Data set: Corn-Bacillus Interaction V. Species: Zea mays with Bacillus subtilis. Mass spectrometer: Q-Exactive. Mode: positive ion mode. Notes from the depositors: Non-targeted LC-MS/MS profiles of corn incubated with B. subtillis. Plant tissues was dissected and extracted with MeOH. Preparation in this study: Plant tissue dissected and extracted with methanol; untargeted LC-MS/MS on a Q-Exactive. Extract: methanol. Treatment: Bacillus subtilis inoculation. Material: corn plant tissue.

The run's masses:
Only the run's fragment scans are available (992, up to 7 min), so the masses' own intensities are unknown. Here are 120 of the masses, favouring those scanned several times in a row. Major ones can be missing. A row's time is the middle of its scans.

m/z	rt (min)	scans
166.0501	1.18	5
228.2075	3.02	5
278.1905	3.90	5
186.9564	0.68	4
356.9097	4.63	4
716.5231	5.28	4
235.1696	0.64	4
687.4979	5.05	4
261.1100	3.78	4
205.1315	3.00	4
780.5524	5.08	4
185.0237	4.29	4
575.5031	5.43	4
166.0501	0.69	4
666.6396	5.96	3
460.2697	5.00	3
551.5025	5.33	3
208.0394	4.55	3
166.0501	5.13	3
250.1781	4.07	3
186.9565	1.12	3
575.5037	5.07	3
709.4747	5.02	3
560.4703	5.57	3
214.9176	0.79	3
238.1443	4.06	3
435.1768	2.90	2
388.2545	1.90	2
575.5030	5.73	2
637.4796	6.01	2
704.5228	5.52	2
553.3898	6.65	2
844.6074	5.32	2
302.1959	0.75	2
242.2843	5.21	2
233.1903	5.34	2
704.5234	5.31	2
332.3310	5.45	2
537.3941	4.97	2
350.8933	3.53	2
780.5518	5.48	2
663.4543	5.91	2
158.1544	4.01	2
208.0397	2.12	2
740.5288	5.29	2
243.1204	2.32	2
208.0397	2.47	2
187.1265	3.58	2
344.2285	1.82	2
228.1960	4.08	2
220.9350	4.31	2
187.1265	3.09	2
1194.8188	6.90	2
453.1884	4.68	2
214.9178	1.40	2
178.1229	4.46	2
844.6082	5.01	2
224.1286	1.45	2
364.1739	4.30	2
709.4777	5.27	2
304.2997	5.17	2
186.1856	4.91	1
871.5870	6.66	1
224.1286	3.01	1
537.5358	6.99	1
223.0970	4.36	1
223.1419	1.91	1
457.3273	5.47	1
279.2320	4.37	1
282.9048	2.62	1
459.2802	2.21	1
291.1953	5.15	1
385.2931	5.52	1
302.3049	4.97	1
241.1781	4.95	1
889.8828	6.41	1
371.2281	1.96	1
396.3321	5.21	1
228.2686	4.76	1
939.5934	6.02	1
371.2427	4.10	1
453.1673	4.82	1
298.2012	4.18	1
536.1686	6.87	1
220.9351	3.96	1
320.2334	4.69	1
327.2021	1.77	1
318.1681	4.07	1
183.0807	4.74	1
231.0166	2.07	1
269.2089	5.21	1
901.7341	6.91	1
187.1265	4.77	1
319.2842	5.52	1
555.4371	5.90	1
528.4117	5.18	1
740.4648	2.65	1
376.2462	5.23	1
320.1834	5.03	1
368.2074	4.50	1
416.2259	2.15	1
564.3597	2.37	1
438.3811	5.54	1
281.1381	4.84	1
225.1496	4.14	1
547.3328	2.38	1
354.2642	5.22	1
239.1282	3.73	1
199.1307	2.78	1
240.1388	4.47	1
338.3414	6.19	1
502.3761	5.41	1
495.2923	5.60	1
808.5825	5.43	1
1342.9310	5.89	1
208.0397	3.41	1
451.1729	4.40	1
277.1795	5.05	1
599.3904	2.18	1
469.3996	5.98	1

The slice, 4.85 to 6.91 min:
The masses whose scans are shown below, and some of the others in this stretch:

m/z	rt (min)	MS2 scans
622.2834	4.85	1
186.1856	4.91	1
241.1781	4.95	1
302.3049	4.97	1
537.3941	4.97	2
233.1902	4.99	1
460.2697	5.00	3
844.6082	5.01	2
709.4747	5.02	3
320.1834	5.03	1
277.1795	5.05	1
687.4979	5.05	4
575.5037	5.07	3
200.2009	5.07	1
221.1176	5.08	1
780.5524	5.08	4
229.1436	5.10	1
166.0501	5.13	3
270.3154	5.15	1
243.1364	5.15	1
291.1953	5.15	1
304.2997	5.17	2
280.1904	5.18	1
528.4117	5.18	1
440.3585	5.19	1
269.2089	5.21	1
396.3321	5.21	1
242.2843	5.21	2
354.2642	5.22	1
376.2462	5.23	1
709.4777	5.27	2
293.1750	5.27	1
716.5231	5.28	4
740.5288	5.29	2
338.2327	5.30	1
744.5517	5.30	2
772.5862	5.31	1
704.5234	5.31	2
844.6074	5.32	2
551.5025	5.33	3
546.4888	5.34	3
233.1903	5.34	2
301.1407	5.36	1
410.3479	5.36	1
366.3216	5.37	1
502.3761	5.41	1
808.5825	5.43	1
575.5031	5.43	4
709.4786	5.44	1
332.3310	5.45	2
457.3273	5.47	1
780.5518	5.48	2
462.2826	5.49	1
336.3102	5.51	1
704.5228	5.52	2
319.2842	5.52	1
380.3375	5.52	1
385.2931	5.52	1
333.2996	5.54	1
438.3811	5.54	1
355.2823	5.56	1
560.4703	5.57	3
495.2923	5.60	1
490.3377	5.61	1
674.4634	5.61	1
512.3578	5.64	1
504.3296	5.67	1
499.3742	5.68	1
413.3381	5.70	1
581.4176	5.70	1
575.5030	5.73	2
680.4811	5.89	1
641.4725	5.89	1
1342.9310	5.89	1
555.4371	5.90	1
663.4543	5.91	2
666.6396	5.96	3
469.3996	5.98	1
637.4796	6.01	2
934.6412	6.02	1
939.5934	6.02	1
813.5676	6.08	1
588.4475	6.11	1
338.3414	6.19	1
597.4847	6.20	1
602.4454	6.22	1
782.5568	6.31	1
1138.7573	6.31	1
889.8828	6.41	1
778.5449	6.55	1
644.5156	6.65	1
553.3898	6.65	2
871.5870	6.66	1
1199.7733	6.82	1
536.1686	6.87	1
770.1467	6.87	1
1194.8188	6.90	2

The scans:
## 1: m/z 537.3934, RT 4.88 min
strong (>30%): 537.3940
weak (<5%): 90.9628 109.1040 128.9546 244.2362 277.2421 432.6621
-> Ion formula probably C35H53O4+. A better scan would help confirm this.

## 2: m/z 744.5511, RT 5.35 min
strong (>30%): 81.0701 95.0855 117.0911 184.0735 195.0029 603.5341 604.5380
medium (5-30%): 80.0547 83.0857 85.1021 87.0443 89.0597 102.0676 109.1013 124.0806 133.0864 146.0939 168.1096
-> The ion is C41H79NO8P+. Confidence 0.91. Class: Glycerophospholipids. A better scan would help confirm this.
Peak formulas, by exact mass: 81.0701 C6H9+; 83.0857 C6H11+; 85.1021 C6H13+; 87.0443 C4H7O2+; 95.0855 C7H11+; 109.1013 C8H13+; 117.0911 C6H13O2+; 184.0735 C5H15NO4P+; 603.5341 C39H71O4+

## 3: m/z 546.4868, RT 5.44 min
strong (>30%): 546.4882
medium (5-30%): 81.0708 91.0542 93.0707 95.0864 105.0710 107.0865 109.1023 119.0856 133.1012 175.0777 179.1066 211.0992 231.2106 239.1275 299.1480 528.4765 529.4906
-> Ion formula probably C35H64NO3+. A better scan would help confirm this. Confidence 0.84.
Peak formulas, by exact mass: 81.0708 C6H9+; 91.0542 C7H7+; 93.0707 C7H9+; 95.0864 C7H11+; 107.0865 C8H11+; 119.0856 C9H11+; 133.1012 C10H13+; 179.1066 C11H15O2+; 231.2106 C17H27+; 528.4765 C35H62NO2+ loss of H2O; 546.4882 C35H64NO3+ (precursor)

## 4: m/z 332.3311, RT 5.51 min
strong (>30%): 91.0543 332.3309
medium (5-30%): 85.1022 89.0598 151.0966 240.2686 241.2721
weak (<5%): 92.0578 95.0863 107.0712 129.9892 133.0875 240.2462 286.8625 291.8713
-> Tentatively Benzyl-dimethyl-tetradecylammonium, CCCCCCCCCCCCCC[N+](C)(C)Cc1ccccc1 or a related isomer (C23H42N, [M]+). A better scan would help confirm this. Confidence 0.55.
Peak formulas, by exact mass: 85.1022 C6H13+; 91.0543 C7H7+; 240.2686 C16H34N+ loss of C7H8; 332.3309 C23H42N+ (precursor)
Structure candidates, most likely first: Benzyl-dimethyl-tetradecylammonium, CCCCCCCCCCCCCC[N+](C)(C)Cc1ccccc1 as [M]+, p=0.31; Piptamine(antibiotic), CCCCCCCCCCCCCCCN(C)Cc1ccccc1 as [M+H]+, p=0.04; N-benzylhexadecan-1-amine, CCCCCCCCCCCCCCCCNCc1ccccc1 as [M+H]+, p=0.04; something else, p=0.61

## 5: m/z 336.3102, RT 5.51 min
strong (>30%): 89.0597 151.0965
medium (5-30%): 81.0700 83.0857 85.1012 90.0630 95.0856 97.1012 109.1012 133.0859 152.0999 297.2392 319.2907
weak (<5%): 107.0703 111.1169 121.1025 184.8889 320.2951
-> Likely Triethylene Glycol Monododecyl Ether, CCCCCCCCCCCCOCCOCCOCCO or a close isomer (C18H38O4, [M+NH4]+). Confidence 0.70. Class: Organooxygen compounds.
Peak formulas, by exact mass: 81.0700 C6H9+; 83.0857 C6H11+; 85.1012 C6H13+; 95.0856 C7H11+; 97.1012 C7H13+; 107.0703 C4H11O3+; 109.1012 C8H13+; 151.0965 C6H15O4+

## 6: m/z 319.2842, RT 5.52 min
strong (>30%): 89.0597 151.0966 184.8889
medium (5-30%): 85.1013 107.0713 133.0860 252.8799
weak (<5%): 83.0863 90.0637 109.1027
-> Elutes with scan 5, and the two masses fit one molecule, C18H38O4, as [M+NH4]+ there and [M+H]+ here. Tentatively Triethylene Glycol Monododecyl Ether, CCCCCCCCCCCCOCCOCCOCCO or a related isomer (C18H38O4, [M+H]+). Confidence 0.70. Class: Organooxygen compounds.
Peak formulas, by exact mass: 85.1013 C6H13+; 151.0966 C6H15O4+

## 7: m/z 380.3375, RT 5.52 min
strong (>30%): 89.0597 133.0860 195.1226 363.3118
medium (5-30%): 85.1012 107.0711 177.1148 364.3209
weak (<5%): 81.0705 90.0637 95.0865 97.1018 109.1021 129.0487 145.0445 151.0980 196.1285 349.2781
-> Likely 3,6,9,12-Tetraoxatetracosan-1-ol, CCCCCCCCCCCCOCCOCCOCCOCCO or a close isomer (C20H42O5, [M+NH4]+). Confidence 0.82. Class: Organooxygen compounds.
Peak formulas, by exact mass: 85.1012 C6H13+; 107.0711 C4H11O3+; 195.1226 C8H19O5+; 363.3118 C20H43O5+ loss of NH3

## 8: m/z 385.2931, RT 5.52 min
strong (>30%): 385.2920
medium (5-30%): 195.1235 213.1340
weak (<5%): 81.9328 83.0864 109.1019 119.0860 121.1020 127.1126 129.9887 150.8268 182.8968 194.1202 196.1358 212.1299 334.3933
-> Comes out with scan 7, and the two masses fit one molecule, C20H42O5, as [M+NH4]+ there and [M+Na]+ here. So this ion is probably C20H42NaO5+.

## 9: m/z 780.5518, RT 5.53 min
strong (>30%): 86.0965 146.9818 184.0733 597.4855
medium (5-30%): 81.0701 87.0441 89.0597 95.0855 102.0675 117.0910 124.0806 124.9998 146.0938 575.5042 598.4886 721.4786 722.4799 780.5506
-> Ion formula probably C42H80NNaO8P+. Confidence 0.78.
Peak formulas, by exact mass: 81.0701 C6H9+; 86.0965 C5H12N+; 87.0441 C4H7O2+; 95.0855 C7H11+; 117.0910 C6H13O2+; 146.0938 C8H13NNa+; 146.9818 C2H5NaO4P+; 575.5042 C37H67O4+; 721.4786 C39H71NaO8P+ loss of C3H9N; 780.5506 C42H80NNaO8P+ (precursor)

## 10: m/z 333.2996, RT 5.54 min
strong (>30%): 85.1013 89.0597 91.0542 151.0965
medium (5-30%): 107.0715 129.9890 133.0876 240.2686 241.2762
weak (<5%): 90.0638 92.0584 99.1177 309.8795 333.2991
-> Tentatively 2-[2-(2-tridecoxyethoxy)ethoxy]ethanol, CCCCCCCCCCCCCOCCOCCOCCO or a related isomer (C19H40O4, [M+H]+). Confidence 0.62.
Peak formulas, by exact mass: 85.1013 C6H13+; 91.0542 C7H7+; 151.0965 C6H15O4+; 333.2991 C19H41O4+ (precursor)

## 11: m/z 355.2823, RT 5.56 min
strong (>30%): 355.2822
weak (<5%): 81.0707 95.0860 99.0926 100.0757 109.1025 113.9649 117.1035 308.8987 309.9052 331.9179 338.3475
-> Comes out with scan 10, and together they fit one molecule, C19H40O4, as [M+H]+ there and [M+Na]+ here. So this ion is probably C19H40NaO4+.

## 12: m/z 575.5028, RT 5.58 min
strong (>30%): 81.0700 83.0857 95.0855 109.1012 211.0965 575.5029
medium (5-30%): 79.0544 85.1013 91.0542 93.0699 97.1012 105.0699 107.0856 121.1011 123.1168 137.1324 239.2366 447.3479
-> Ranked ion formulas (unconfirmed): C37H67O4+, score 0.77. If C37H67O4+: fragment formulas: 447.3479 C28H47O4+, 239.2366 C16H31O+, 211.0965 C11H15O4+, 137.1324 C10H17+, 123.1168 C9H15+, 121.1011 C9H13+, 109.1012 C8H13+, 107.0856 C8H11+, 105.0699 C8H9+, 97.1012 C7H13+, 95.0855 C7H11+, 93.0699 C7H9+, 91.0542 C7H7+, 85.1013 C6H13+, 83.0857 C6H11+, 81.0700 C6H9+, 79.0544 C6H7+.

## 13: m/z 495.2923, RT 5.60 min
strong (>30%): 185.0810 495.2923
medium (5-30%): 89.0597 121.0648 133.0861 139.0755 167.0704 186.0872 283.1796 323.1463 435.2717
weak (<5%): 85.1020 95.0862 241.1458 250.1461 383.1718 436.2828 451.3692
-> Likely formula C25H44O8 ([M+Na]+, ion C25H44NaO8+). Confidence 0.72.
Peak formulas, by exact mass: 85.1020 C6H13+; 89.0597 C4H9O2+; 95.0862 C7H11+; 121.0648 C8H9O+; 133.0861 C6H13O3+; 139.0755 C8H11O2+; 167.0704 C9H11O3+; 185.0810 C9H13O4+; 323.1463 C15H24NaO6+; 435.2717 C23H40NaO6+ loss of C2H4O2; 495.2923 C25H44NaO8+ (precursor)

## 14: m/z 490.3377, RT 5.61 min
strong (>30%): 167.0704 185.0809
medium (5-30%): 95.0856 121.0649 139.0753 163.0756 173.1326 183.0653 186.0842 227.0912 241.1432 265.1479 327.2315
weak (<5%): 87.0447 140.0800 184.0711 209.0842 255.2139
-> Elutes with scan 13, and together they fit one molecule, C25H44O8, as [M+Na]+ there and [M+NH4]+ here. So this ion is probably C25H48NO8+.
Peak formulas, by exact mass: 87.0447 C4H7O2+; 95.0856 C7H11+; 121.0649 C8H9O+; 139.0753 C8H11O2+; 163.0756 C10H11O2+; 167.0704 C9H11O3+; 173.1326 C13H17+; 183.0653 C9H11O4+; 185.0809 C9H13O4+; 227.0912 C11H15O5+; 241.1432 C13H21O4+; 327.2315 C22H31O2+

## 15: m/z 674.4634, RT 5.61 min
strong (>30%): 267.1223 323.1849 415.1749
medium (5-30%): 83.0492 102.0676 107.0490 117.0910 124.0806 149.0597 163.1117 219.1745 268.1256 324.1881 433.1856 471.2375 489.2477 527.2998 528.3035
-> Likely CC(C)(C)c1cc(CCC(=O)OCC(CO)(CO)COC(=O)CCc2cc(C(C)(C)C)c(O)c(C(C)(C)C)c2)cc(C(C)(C)C)c1O (C39H60O8, [M+NH4]+). Confidence 0.74. Class: Benzene and substituted derivatives.
Peak formulas, by exact mass: 83.0492 C5H7O+; 107.0490 C7H7O+ hydroxybenzyl; 117.0910 C6H13O2+; 149.0597 C9H9O2+; 163.1117 C11H15O+; 219.1745 C15H23O+; 267.1223 C14H19O5+; 323.1849 C18H27O5+; 433.1856 C23H29O8+; 489.2477 C27H37O8+
Structure candidates for C39H60O8 [M+NH4]+, most likely first: CC(C)(C)c1cc(CCC(=O)OCC(CO)(CO)COC(=O)CCc2cc(C(C)(C)C)c(O)c(C(C)(C)C)c2)cc(C(C)(C)C)c1O, p=0.74; something else, p=0.26

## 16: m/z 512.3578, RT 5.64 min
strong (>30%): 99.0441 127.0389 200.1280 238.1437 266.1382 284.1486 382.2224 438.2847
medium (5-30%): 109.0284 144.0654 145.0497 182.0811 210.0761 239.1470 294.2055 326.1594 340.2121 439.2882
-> Ion formula probably C28H50NO7+. Confidence 0.64.
Peak formulas, by exact mass: 99.0441 C5H7O2+; 109.0284 C6H5O2+; 127.0389 C6H7O3+; 144.0654 C6H10NO3+; 145.0497 C6H9O4+; 182.0811 C9H12NO3+; 200.1280 C10H18NO3+; 210.0761 C10H12NO4+; 238.1437 C13H20NO3+; 266.1382 C14H20NO4+; 284.1486 C14H22NO5+; 294.2055 C17H28NO3+; 326.1594 C16H24NO6+; 340.2121 C18H30NO5+; 382.2224 C20H32NO6+; 438.2847 C24H40NO6+ loss of C4H10O

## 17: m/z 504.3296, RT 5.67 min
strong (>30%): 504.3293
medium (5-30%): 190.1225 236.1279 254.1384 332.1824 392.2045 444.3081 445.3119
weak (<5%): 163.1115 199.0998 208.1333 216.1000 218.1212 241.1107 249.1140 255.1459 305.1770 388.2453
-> Ion formula probably C27H47NNaO6+. Confidence 0.61.
Peak formulas, by exact mass: 163.1115 C11H15O+; 190.1225 C12H16NO+; 208.1333 C12H18NO2+; 216.1000 C11H15NNaO2+; 236.1279 C13H18NO3+; 241.1107 C15H15NO2+•; 254.1384 C13H20NO4+; 332.1824 C17H27NNaO4+; 388.2453 C21H35NNaO4+; 392.2045 C19H31NNaO6+; 444.3081 C25H43NNaO4+ loss of C2H4O2; 504.3293 C27H47NNaO6+ (precursor)

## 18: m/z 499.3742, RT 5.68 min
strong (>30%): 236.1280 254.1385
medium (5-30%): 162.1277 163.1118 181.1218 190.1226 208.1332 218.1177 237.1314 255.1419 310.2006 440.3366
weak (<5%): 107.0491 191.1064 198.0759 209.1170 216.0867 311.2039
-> Ion formula probably C27H51N2O6+. Confidence 0.61.
Peak formulas, by exact mass: 107.0491 C7H7O+; 162.1277 C11H16N+; 163.1118 C11H15O+; 181.1218 C11H17O2+; 190.1226 C12H16NO+; 198.0759 C9H12NO4+; 208.1332 C12H18NO2+; 209.1170 C12H17O3+; 216.0867 C9H14NO5+; 218.1177 C13H16NO2+; 236.1280 C13H18NO3+; 254.1385 C13H20NO4+; 310.2006 C17H28NO4+; 440.3366 C25H46NO5+ loss of C2H5NO

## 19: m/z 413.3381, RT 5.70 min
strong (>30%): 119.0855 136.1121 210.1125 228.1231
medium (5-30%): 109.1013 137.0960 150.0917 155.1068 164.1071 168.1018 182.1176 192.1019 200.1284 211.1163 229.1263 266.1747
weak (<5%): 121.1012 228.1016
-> Ion formula probably C23H45N2O4+. Confidence 0.78.
Peak formulas, by exact mass: 109.1013 C8H13+; 119.0855 C9H11+; 121.1012 C9H13+; 136.1121 C9H14N+; 137.0960 C9H13O+; 150.0917 C9H12NO+; 155.1068 C9H15O2+; 164.1071 C10H14NO+; 168.1018 C9H14NO2+; 182.1176 C10H16NO2+; 192.1019 C11H14NO2+; 200.1284 C10H18NO3+; 210.1125 C11H16NO3+; 228.1231 C11H18NO4+

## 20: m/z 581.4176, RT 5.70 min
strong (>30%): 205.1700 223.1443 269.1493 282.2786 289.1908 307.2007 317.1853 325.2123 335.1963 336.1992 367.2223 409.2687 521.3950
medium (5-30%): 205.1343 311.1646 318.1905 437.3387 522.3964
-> Neutral losses: C2H4O2 to 521.3950. Ranked ion formulas (unconfirmed): C32H57N2O7+, score 0.28.

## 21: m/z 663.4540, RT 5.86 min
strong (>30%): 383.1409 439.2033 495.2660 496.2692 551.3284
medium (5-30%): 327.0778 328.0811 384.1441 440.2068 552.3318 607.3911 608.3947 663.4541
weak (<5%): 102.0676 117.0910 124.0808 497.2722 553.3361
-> Tris(2,4-di-tert-butylphenyl)phosphate, C42H63O4P, [M+H]+, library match (level 2). SMILES CC(C)(C)c1ccc(OP(=O)(Oc2ccc(C(C)(C)C)cc2C(C)(C)C)Oc2ccc(C(C)(C)C)cc2C(C)(C)C)c(C(C)(C)C)c1.
Peak formulas, by exact mass: 327.0778 C18H16O4P+; 383.1409 C22H24O4P+; 439.2033 C26H32O4P+; 495.2660 C30H40O4P+; 551.3284 C34H48O4P+; 607.3911 C38H56O4P+ loss of C4H8; 663.4541 C42H64O4P+ (precursor)

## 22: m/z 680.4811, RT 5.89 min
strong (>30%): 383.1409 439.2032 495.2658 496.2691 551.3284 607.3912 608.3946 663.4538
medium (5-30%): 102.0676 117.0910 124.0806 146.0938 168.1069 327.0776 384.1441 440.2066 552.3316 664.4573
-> Elutes with scan 21, and together they fit one molecule, C42H63O4P, as [M+H]+ there and [M+NH4]+ here. Likely Tris(2,4-di-tert-butylphenyl)phosphate, CC(C)(C)c1ccc(OP(=O)(Oc2ccc(C(C)(C)C)cc2C(C)(C)C)Oc2ccc(C(C)(C)C)cc2C(C)(C)C)c(C(C)(C)C)c1 (C42H63O4P, [M+NH4]+). Confidence 0.84.
Peak formulas, by exact mass: 327.0776 C18H16O4P+; 383.1409 C22H24O4P+; 439.2032 C26H32O4P+; 495.2658 C30H40O4P+; 551.3284 C34H48O4P+; 607.3912 C38H56O4P+ loss of C4H11N; 663.4538 C42H64O4P+ loss of NH3
Structure candidates for C42H63O4P [M+NH4]+, most likely first: Tris(2,4-di-tert-butylphenyl)phosphate, CC(C)(C)c1ccc(OP(=O)(Oc2ccc(C(C)(C)C)cc2C(C)(C)C)Oc2ccc(C(C)(C)C)cc2C(C)(C)C)c(C(C)(C)C)c1, p=0.84; something else, p=0.16

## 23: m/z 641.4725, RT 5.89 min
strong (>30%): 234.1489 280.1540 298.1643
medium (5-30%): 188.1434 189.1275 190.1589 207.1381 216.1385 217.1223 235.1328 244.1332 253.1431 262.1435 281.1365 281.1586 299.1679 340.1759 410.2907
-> Ion formula probably C35H65N2O8+. Confidence 0.67.
Peak formulas, by exact mass: 188.1434 C13H18N+; 189.1275 C13H17O+; 190.1589 C13H20N+; 207.1381 C13H19O2+; 216.1385 C14H18NO+; 217.1223 C14H17O2+; 234.1489 C14H20NO2+; 235.1328 C14H19O3+; 244.1332 C15H18NO2+; 253.1431 C14H21O4+; 262.1435 C15H20NO3+; 280.1540 C15H22NO4+; 298.1643 C15H24NO5+; 340.1759 C17H26NO6+; 410.2907 C23H40NO5+

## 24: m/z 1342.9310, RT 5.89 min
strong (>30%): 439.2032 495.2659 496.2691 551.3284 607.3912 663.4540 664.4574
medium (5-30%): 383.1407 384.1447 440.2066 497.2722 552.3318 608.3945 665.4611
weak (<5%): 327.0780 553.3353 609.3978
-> Comes out with scan 21, and the two masses fit one molecule, C42H63O4P, as [M+H]+ there and [2M+NH4]+ here. So this ion is probably C84H130NO8P2+.

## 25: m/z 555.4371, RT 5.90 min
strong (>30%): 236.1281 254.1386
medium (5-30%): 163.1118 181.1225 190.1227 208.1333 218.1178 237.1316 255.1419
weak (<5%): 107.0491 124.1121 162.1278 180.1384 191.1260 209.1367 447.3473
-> Ion formula probably C31H59N2O6+. Confidence 0.57.
Peak formulas, by exact mass: 107.0491 C7H7O+; 163.1118 C11H15O+; 181.1225 C11H17O2+; 190.1227 C12H16NO+; 208.1333 C12H18NO2+; 218.1178 C13H16NO2+; 236.1281 C13H18NO3+; 254.1386 C13H20NO4+

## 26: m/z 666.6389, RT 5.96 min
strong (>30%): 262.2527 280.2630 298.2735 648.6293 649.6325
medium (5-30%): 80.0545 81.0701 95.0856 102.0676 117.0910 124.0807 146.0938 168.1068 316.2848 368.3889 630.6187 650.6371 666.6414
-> Likely formula C42H83NO4 ([M+H]+, ion C42H84NO4+). Confidence 0.93.
Peak formulas, by exact mass: 81.0701 C6H9+; 95.0856 C7H11+; 117.0910 C6H13O2+; 262.2527 C18H32N+; 280.2630 C18H34NO+; 298.2735 C18H36NO2+; 316.2848 C18H38NO3+; 368.3889 C24H50NO+; 630.6187 C42H80NO2+ loss of 2 H2O; 648.6293 C42H82NO3+ loss of H2O; 666.6414 C42H84NO4+ (precursor)

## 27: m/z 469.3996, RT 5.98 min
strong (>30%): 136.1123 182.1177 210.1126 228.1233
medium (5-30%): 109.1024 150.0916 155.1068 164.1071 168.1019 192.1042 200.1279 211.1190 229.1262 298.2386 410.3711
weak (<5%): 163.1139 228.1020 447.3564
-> Ranked ion formulas (unconfirmed): C27H53N2O4+, score 0.41.

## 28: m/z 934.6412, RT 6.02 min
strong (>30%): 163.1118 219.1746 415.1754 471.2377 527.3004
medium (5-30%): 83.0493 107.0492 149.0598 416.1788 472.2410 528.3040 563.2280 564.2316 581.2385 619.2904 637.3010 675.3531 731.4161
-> Likely CC(C)(C)c1cc(CCC(=O)OCC(CO)(COC(=O)CCc2cc(C(C)(C)C)c(O)c(C(C)(C)C)c2)COC(=O)CCc2cc(C(C)(C)C)c(O)c(C(C)(C)C)c2)cc(C(C)(C)C)c1O (C56H84O10, [M+NH4]+). Confidence 0.75.
Peak formulas, by exact mass: 83.0493 C5H7O+; 107.0492 C7H7O+ hydroxybenzyl; 149.0598 C9H9O2+; 163.1118 C11H15O+; 219.1746 C15H23O+; 415.1754 C23H27O7+; 471.2377 C27H35O7+; 527.3004 C31H43O7+; 581.2385 C32H37O10+; 637.3010 C36H45O10+
Structure candidates for C56H84O10 [M+NH4]+, most likely first: CC(C)(C)c1cc(CCC(=O)OCC(CO)(COC(=O)CCc2cc(C(C)(C)C)c(O)c(C(C)(C)C)c2)COC(=O)CCc2cc(C(C)(C)C)c(O)c(C(C)(C)C)c2)cc(C(C)(C)C)c1O, p=0.75; something else, p=0.25

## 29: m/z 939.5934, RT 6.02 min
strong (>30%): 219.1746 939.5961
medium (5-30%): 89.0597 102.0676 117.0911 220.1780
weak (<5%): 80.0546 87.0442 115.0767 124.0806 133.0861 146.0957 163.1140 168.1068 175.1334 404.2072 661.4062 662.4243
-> Comes out with scan 28, and together they fit one molecule, C56H84O10, as [M+NH4]+ there and [M+Na]+ here. The ion is then C56H84NaO10+.
Peak formulas, by exact mass: 87.0442 C4H7O2+; 117.0911 C6H13O2+; 175.1334 C9H19O3+; 219.1746 C15H23O+; 661.4062 C39H58NaO7+; 939.5961 C56H84NaO10+ (precursor)
Structure candidates for C56H84O10 [M+Na]+, most likely first: CC(C)(C)c1cc(CCC(=O)OCC(CO)(COC(=O)CCc2cc(C(C)(C)C)c(O)c(C(C)(C)C)c2)COC(=O)CCc2cc(C(C)(C)C)c(O)c(C(C)(C)C)c2)cc(C(C)(C)C)c1O, p=0.36; something else, p=0.64

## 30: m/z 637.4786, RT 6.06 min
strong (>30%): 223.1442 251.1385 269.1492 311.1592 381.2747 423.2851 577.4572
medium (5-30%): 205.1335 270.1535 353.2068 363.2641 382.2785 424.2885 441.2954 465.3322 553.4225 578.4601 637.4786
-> Neutral losses: C2H4O2 to 577.4572. Ranked ion formulas (unconfirmed): C36H65N2O7+, score 0.52. If C36H65N2O7+: assigned product ions: 577.4572 C34H61N2O5+, 553.4225 C31H57N2O6+, 465.3322 C26H45N2O5+, 441.2954 C23H41N2O6+, 423.2851 C23H39N2O5+, 381.2747 C21H37N2O4+, 363.2641 C21H35N2O3+, 353.2068 C18H29N2O5+, 311.1592 C15H23N2O5+, 269.1492 C13H21N2O4+, 251.1385 C13H19N2O3+, 223.1442 C12H19N2O2+, 205.1335 C12H17N2O+.

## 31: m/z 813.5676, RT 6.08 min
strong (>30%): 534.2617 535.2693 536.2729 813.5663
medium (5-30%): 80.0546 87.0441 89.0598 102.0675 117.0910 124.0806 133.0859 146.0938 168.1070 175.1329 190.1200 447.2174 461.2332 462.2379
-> Not annotated.

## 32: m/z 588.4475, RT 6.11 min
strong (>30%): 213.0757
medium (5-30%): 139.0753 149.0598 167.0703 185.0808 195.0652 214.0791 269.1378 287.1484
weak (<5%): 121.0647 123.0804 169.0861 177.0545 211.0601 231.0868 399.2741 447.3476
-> Likely formula C32H58O8 ([M+NH4]+, ion C32H62NO8+). Confidence 0.88. Class: Carboxylic acids and derivatives.
Peak formulas, by exact mass: 121.0647 C8H9O+; 139.0753 C8H11O2+; 149.0598 C9H9O2+; 167.0703 C9H11O3+; 177.0545 C10H9O3+; 185.0808 C9H13O4+; 195.0652 C10H11O4+; 213.0757 C10H13O5+; 269.1378 C14H21O5+; 287.1484 C14H23O6+
Structure candidates for C32H58O8 [M+NH4]+, most likely first: tris(2-ethylhexyl) 2-acetyloxypropane-1,2,3-tricarboxylate, CCCCC(CC)COC(=O)CC(CC(=O)OCC(CC)CCCC)(OC(C)=O)C(=O)OCC(CC)CCCC, p=0.27; something else, p=0.73

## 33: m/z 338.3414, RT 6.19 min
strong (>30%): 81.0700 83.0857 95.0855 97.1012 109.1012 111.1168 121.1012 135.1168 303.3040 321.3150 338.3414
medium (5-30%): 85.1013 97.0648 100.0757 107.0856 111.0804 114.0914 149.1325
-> Likely formula C22H43NO ([M+H]+, ion C22H44NO+). Confidence 0.98.
Peak formulas, by exact mass: 81.0700 C6H9+; 83.0857 C6H11+; 85.1013 C6H13+; 95.0855 C7H11+; 97.0648 C6H9O+; 97.1012 C7H13+; 100.0757 C5H10NO+; 107.0856 C8H11+; 109.1012 C8H13+; 111.0804 C7H11O+; 111.1168 C8H15+; 114.0914 C6H12NO+; 121.1012 C9H13+; 135.1168 C10H15+; 149.1325 C11H17+; 303.3040 C22H39+ loss of H2O + NH3; 321.3150 C22H41O+ loss of NH3; 338.3414 C22H44NO+ (precursor)

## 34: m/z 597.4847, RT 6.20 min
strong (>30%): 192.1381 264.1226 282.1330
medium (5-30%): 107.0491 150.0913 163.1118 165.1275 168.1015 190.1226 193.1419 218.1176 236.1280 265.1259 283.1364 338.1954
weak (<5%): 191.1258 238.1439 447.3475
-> No annotation.

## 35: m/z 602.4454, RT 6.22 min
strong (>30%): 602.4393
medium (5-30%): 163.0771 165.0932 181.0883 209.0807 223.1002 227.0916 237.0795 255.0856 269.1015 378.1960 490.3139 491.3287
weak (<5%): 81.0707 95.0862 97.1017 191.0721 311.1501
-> No annotation.

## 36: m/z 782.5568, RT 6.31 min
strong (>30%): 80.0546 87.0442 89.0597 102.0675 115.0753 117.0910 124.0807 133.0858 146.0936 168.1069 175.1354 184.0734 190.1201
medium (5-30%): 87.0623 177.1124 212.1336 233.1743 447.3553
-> No confident match or formula.

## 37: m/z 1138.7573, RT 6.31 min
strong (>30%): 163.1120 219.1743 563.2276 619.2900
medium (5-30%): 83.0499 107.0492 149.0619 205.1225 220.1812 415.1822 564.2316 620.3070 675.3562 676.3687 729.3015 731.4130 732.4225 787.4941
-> Ion formula probably C69H104NO12+. Confidence 0.55.
Peak formulas, by exact mass: 83.0499 C5H7O+; 107.0492 C7H7O+; 163.1120 C11H15O+; 205.1225 C13H17O2+; 219.1743 C15H23O+; 415.1822 C16H31O12+; 675.3562 C43H49NO6+•; 676.3687 C36H54NO11+; 731.4130 C44H59O9+; 732.4225 C44H60O9+•; 787.4941 C52H67O6+

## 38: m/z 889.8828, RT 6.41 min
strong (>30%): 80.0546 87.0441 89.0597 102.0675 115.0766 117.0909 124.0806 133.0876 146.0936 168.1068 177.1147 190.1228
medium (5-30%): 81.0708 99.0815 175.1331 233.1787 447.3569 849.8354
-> No annotation.

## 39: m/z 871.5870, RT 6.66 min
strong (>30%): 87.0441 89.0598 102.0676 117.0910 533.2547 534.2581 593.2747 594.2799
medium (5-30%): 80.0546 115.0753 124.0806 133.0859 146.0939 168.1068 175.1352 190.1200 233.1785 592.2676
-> No confident match or formula.

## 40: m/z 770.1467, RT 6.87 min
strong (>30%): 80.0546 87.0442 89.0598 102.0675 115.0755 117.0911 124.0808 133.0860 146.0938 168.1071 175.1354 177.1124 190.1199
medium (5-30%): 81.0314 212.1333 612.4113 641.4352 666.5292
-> No confident match or formula.

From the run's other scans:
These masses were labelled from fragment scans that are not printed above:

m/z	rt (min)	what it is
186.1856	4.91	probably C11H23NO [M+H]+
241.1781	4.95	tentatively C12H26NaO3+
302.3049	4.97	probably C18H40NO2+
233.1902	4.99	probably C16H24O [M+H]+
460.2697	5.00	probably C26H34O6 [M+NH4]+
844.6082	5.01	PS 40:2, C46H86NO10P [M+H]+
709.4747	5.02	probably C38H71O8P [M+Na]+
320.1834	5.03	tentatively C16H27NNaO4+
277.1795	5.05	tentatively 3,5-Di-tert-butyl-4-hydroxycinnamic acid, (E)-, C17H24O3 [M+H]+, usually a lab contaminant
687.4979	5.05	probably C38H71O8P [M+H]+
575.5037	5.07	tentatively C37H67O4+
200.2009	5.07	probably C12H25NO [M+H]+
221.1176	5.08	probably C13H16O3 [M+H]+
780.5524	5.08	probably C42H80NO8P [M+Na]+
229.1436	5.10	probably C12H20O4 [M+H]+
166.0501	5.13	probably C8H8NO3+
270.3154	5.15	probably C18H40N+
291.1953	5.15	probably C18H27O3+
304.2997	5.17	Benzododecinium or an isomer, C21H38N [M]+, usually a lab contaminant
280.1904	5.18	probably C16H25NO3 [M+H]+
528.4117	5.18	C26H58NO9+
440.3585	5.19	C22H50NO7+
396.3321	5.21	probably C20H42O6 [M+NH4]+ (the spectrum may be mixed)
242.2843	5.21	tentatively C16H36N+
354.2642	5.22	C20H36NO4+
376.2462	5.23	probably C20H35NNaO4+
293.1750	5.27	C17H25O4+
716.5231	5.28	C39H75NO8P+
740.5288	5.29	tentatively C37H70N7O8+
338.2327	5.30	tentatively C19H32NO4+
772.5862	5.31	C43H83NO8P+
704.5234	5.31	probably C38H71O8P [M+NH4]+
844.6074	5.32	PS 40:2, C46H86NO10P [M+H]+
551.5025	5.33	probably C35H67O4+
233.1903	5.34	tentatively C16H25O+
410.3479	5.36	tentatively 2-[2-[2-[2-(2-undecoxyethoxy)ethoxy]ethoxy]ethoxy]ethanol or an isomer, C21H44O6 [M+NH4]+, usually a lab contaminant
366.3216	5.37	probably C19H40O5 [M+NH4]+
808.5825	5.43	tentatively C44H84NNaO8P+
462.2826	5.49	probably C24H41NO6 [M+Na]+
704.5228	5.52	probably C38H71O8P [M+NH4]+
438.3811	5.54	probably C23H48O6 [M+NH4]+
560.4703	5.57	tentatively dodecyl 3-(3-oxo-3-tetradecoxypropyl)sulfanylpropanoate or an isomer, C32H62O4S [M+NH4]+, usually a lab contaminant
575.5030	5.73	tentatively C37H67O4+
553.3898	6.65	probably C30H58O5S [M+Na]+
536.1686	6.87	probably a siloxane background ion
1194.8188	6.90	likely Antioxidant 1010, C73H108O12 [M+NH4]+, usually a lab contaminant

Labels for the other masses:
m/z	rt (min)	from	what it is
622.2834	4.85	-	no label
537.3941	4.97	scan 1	tentatively C35H53O4+
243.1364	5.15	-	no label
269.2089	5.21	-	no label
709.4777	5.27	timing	probably [M+Na]+ of the molecule that gives 704.5234 (C38H71O8P)
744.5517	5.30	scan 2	probably C41H79NO8P+
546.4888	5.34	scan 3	tentatively C35H64NO3+
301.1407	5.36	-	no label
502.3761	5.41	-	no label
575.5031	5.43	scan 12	no label
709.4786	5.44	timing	probably [M+Na]+ of the molecule that gives 704.5228 (C38H71O8P)
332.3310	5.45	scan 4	tentatively Benzyl-dimethyl-tetradecylammonium or an isomer, C23H42N [M]+, usually a lab contaminant
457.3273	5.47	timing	probably [M+NH4]+ of the molecule that gives 462.2826 (C24H41NO6)
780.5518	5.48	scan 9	tentatively C42H80NNaO8P+
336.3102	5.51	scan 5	likely Triethylene Glycol Monododecyl Ether or an isomer, C18H38O4 [M+NH4]+, usually a lab contaminant
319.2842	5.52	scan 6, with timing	probably [M+H]+ of the molecule that gives 336.3102 (likely Triethylene Glycol Monododecyl Ether or an isomer), usually a lab contaminant
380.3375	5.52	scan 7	likely 3,6,9,12-Tetraoxatetracosan-1-ol or an isomer, C20H42O5 [M+NH4]+, usually a lab contaminant
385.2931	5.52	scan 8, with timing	probably [M+Na]+ of the molecule that gives 380.3375 (likely 3,6,9,12-Tetraoxatetracosan-1-ol or an isomer), usually a lab contaminant
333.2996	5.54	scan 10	tentatively 2-[2-(2-tridecoxyethoxy)ethoxy]ethanol or an isomer, C19H40O4 [M+H]+, usually a lab contaminant
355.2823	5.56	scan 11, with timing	probably [M+Na]+ of the molecule that gives 333.2996 (tentatively 2-[2-(2-tridecoxyethoxy)ethoxy]ethanol or an isomer), usually a lab contaminant
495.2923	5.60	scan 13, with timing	probably [M+Na]+ of the molecule that gives 490.3377 (C25H44O8)
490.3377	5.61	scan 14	probably C25H44O8 [M+NH4]+
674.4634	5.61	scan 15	likely CC(C)(C)c1cc(CCC(=O)OCC(CO)(CO)COC(=O)CCc2cc(C(C)(C)C)c(O)c(C(C)(C)C)c2)cc(C(C)(C)C)c1O, C39H60O8 [M+NH4]+, usually a lab contaminant
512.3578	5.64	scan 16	tentatively C28H50NO7+
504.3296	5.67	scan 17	tentatively C27H47NNaO6+
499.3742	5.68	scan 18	tentatively C27H51N2O6+
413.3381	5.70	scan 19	tentatively C23H45N2O4+
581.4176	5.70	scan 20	no label
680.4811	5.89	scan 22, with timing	probably [M+NH4]+ of the molecule that gives 663.4543 (putatively Tris(2,4-di-tert-butylphenyl)phosphate), usually a lab contaminant
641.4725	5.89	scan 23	tentatively C35H65N2O8+
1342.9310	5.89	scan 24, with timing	probably [2M+NH4]+ of the molecule that gives 663.4543 (putatively Tris(2,4-di-tert-butylphenyl)phosphate), usually a lab contaminant
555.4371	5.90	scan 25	tentatively C31H59N2O6+
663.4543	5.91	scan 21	putatively Tris(2,4-di-tert-butylphenyl)phosphate, C42H63O4P [M+H]+, usually a lab contaminant
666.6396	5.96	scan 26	probably C42H83NO4 [M+H]+
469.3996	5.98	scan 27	no label
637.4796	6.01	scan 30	no label
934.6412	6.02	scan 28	likely CC(C)(C)c1cc(CCC(=O)OCC(CO)(COC(=O)CCc2cc(C(C)(C)C)c(O)c(C(C)(C)C)c2)COC(=O)CCc2cc(C(C)(C)C)c(O)c(C(C)(C)C)c2)cc(C(C)(C)C)c1O, C56H84O10 [M+NH4]+, usually a lab contaminant
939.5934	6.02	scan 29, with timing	probably [M+Na]+ of the molecule that gives 934.6412 (C56H84O10), usually a lab contaminant
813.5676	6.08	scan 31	no label
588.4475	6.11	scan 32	probably C32H58O8 [M+NH4]+
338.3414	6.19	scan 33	probably C22H43NO [M+H]+
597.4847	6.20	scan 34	no label
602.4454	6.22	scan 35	no label
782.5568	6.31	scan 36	no label
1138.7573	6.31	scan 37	tentatively C69H104NO12+
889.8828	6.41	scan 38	no label
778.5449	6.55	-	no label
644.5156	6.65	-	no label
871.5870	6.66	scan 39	no label
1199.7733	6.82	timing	probably [M+Na]+ of the molecule that gives 1194.8188 (likely Antioxidant 1010), usually a lab contaminant
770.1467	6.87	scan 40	no label

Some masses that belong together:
- At 5.31 min, 2 masses probably come from one molecule, C38H71O8P: 704.5234 [M+NH4]+ and 709.4777 [M+Na]+.
- At 5.49 min, 2 masses probably come from one molecule, C24H41NO6: 462.2826 [M+Na]+ and 457.3273 [M+NH4]+.
- At 5.51 min, 2 masses probably come from one molecule, likely Triethylene Glycol Monododecyl Ether or an isomer (C18H38O4), usually a lab contaminant: 336.3102 [M+NH4]+ and 319.2842 [M+H]+.
- At 5.52 min, 2 masses probably come from one molecule, C38H71O8P: 704.5228 [M+NH4]+ and 709.4786 [M+Na]+.
- At 5.52 min, 2 masses probably come from one molecule, likely 3,6,9,12-Tetraoxatetracosan-1-ol or an isomer (C20H42O5), usually a lab contaminant: 380.3375 [M+NH4]+ and 385.2931 [M+Na]+.
- At 5.54 min, 2 masses probably come from one molecule, tentatively 2-[2-(2-tridecoxyethoxy)ethoxy]ethanol or an isomer (C19H40O4), usually a lab contaminant: 333.2996 [M+H]+ and 355.2823 [M+Na]+.
- At 5.61 min, 2 masses probably come from one molecule, C25H44O8: 490.3377 [M+NH4]+ and 495.2923 [M+Na]+.
- At 5.91 min, 3 masses probably come from one molecule, putatively Tris(2,4-di-tert-butylphenyl)phosphate (C42H63O4P), usually a lab contaminant: 663.4543 [M+H]+, 680.4811 [M+NH4]+ and 1342.9310 [2M+NH4]+.
- At 6.02 min, 2 masses probably come from one molecule, likely CC(C)(C)c1cc(CCC(=O)OCC(CO)(COC(=O)CCc2cc(C(C)(C)C)c(O)c(C(C)(C)C)c2)COC(=O)CCc2cc(C(C)(C)C)c(O)c(C(C)(C)C)c2)cc(C(C)(C)C)c1O (C56H84O10), usually a lab contaminant: 934.6412 [M+NH4]+ and 939.5934 [M+Na]+.
- At 6.90 min, 2 masses probably come from one molecule, likely Antioxidant 1010 (C73H108O12), usually a lab contaminant: 1194.8188 [M+NH4]+ and 1199.7733 [M+Na]+.